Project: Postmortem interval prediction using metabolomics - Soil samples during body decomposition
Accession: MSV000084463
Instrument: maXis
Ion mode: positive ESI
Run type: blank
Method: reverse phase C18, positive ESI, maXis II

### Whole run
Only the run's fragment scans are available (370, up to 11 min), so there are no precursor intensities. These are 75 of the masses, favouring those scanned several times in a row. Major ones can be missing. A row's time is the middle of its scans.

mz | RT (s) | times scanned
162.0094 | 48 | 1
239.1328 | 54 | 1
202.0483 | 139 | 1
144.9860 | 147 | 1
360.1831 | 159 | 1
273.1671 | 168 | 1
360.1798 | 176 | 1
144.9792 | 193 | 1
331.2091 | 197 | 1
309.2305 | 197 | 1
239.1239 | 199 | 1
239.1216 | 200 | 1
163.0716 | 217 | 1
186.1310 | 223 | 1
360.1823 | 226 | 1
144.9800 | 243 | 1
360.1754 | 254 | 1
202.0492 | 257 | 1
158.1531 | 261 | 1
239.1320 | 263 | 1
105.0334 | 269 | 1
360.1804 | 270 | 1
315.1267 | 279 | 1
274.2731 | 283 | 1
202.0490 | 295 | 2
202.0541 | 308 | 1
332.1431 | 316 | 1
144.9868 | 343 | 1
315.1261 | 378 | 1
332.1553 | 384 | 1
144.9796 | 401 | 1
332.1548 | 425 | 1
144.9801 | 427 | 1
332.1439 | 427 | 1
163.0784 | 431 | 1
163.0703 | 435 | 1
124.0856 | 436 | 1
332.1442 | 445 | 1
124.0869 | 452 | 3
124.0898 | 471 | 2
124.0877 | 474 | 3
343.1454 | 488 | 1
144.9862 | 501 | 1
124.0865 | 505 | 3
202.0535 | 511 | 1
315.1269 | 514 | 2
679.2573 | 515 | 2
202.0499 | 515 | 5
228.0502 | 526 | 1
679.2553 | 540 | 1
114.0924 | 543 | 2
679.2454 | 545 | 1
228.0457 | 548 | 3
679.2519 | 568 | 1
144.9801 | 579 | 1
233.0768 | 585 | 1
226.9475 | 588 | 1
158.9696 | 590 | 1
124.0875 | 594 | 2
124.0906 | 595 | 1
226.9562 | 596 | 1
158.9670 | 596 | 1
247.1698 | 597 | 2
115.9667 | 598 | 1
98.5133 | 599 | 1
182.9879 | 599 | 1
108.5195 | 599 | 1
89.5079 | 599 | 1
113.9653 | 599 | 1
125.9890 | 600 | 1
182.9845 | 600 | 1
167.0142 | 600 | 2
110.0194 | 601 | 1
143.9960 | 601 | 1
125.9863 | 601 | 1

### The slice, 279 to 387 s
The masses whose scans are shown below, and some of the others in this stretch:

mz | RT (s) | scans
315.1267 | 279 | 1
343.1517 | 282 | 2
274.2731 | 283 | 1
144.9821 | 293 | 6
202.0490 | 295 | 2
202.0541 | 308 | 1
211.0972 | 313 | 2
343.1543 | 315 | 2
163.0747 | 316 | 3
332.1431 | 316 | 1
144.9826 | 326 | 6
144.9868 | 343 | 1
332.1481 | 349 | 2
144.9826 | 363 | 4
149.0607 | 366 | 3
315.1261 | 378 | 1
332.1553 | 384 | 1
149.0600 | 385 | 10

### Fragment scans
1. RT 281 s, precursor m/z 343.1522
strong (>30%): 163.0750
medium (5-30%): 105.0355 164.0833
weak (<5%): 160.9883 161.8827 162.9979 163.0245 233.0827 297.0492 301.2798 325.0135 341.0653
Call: Likely Di(propylene glycol) dibenzoate, CC(COCC(C)OC(=O)c1ccccc1)OC(=O)c1ccccc1 or a close isomer (C20H22O5, [M+H]+). A better scan would help confirm this.
Peak assignments: m/z 163.0750 C10H11O2+ | m/z 233.0827 C13H13O4+
Ranked candidates for C20H22O5 [M+H]+: 42% Di(propylene glycol) dibenzoate, CC(COCC(C)OC(=O)c1ccccc1)OC(=O)c1ccccc1 | 4% 2-(2-benzoyloxypropoxy)propyl benzoate, CC(COC(=O)c1ccccc1)OCC(C)OC(=O)c1ccccc1 | 54% something else

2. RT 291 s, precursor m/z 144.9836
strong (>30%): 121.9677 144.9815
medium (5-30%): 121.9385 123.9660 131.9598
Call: Best ion formula, uncertain: C5H2N2NaS+.

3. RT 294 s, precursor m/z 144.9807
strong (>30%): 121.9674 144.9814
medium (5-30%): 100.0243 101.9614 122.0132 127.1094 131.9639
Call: Likely iron adduct ion: FeC3H7NO2+. A better scan would help confirm this.

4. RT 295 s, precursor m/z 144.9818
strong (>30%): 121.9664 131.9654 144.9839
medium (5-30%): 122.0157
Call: Best ion formula, uncertain: C5H2N2NaS+. A better scan would help confirm this. Much of the strong signal is not assigned to this ion.

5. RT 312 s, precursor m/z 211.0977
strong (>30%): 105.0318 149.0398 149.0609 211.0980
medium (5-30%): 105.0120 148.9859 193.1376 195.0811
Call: Tentatively 2-(2-Hydroxyethoxy)ethyl benzoate, O=C(OCCOCCO)c1ccccc1 (C11H14O4, [M+H]+).
Peak assignments: m/z 105.0318 C7H5O+ | m/z 149.0609 C9H9O2+ | m/z 211.0980 C11H15O4+ precursor
Ranked candidates for C11H14O4 [M+H]+: 57% 2-(2-Hydroxyethoxy)ethyl benzoate, O=C(OCCOCCO)c1ccccc1 | 43% something else

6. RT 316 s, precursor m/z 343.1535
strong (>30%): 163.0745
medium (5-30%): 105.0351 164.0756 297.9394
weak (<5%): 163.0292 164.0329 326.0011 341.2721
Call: Likely Di(propylene glycol) dibenzoate, CC(COCC(C)OC(=O)c1ccccc1)OC(=O)c1ccccc1 (C20H22O5, [M+H]+). A better scan would help confirm this.
Peak assignments: m/z 105.0351 C7H5O+ benzoyl | m/z 163.0745 C10H11O2+ (piece *CC(C)OC(=O)c1ccccc1)
Ranked candidates for C20H22O5 [M+H]+: 74% Di(propylene glycol) dibenzoate, CC(COCC(C)OC(=O)c1ccccc1)OC(=O)c1ccccc1 | 4% 2-(2-benzoyloxypropoxy)propyl benzoate, CC(COC(=O)c1ccccc1)OCC(C)OC(=O)c1ccccc1 | 22% something else

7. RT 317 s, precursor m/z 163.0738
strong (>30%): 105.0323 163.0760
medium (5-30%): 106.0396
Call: Ion formula C10H11O2+; adduct and structure open. A better scan would help confirm this.
Peak assignments: m/z 105.0323 C7H5O+ | m/z 163.0760 C10H11O2+ precursor
Ranked candidates: 34% Allyl benzoate, C=CCOC(=O)c1ccccc1 as [M+H]+ | 10% Benzoylacetone, CC(=O)CC(=O)c1ccccc1 as [M+H]+ | 5% 3-hydroxypropyl benzoate, O=C(OCCCO)c1ccccc1 as [M+H-H2O]+ | 51% something else

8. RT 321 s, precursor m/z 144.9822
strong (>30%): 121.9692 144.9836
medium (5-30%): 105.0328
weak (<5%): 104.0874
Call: Best ion formula, uncertain: C5H2N2NaS+. A better scan would help confirm this.

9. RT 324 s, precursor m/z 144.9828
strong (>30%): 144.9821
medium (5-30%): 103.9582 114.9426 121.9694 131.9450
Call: Best ion formula, uncertain: C5H2N2NaS+.

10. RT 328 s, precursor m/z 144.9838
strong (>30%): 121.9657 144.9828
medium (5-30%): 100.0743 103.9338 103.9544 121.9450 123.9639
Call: Best ion formula, uncertain: C5H2N2NaS+. A better scan would help confirm this.

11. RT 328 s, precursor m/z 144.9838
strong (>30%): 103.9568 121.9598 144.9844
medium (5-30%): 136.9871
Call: Best ion formula, uncertain: C5H2N2NaS+. A better scan would help confirm this.

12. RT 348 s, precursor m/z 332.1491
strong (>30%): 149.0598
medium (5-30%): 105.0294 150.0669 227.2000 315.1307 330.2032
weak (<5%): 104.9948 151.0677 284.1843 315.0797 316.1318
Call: Ion formula C18H22NO5+; adduct and structure open. A better scan would help confirm this.
Peak assignments: m/z 149.0598 C9H9O2+

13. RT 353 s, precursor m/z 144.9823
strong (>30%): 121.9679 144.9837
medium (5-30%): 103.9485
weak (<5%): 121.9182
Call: Ion formula C5H2N2NaS+; adduct and structure open. A better scan would help confirm this.

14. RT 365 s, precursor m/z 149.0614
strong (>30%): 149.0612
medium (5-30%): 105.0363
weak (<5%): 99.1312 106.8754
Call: Best ion formula, uncertain: C6H13O2S+.
Peak assignments: m/z 105.0363 C4H9OS+ | m/z 149.0612 C6H13O2S+ precursor

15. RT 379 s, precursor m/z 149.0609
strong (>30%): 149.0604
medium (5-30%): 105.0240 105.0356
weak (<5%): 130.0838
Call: Best ion formula, uncertain: C9H9O2+. May be an in-source fragment.

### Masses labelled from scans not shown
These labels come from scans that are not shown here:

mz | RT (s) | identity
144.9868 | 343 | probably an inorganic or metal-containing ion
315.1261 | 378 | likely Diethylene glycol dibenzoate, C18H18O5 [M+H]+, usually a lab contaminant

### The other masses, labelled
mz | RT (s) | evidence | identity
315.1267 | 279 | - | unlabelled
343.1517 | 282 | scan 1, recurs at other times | likely Di(propylene glycol) dibenzoate or an isomer, C20H22O5 [M+H]+, usually a lab contaminant (perhaps background, or a peak's tail)
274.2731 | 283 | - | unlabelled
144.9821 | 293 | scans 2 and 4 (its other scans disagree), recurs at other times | tentatively C5H2N2NaS+ (perhaps background, or a peak's tail)
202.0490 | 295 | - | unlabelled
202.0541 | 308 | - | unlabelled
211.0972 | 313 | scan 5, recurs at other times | tentatively 2-(2-Hydroxyethoxy)ethyl benzoate, C11H14O4 [M+H]+, usually a lab contaminant (perhaps background, or a peak's tail)
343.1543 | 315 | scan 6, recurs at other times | likely Di(propylene glycol) dibenzoate, C20H22O5 [M+H]+, usually a lab contaminant (perhaps background, or a peak's tail)
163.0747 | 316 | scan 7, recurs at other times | probably C10H11O2+ (perhaps background, or a peak's tail)
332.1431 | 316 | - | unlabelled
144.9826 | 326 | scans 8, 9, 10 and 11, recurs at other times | tentatively C5H2N2NaS+ (perhaps background, or a peak's tail)
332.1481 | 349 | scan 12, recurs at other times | probably C18H22NO5+ (perhaps background, or a peak's tail)
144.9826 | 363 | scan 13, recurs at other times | probably C5H2N2NaS+ (perhaps background, or a peak's tail)
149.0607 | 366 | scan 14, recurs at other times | tentatively C6H13O2S+ (perhaps background, or a peak's tail)
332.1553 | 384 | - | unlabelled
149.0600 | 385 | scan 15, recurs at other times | tentatively C9H9O2+ (perhaps background, or a peak's tail)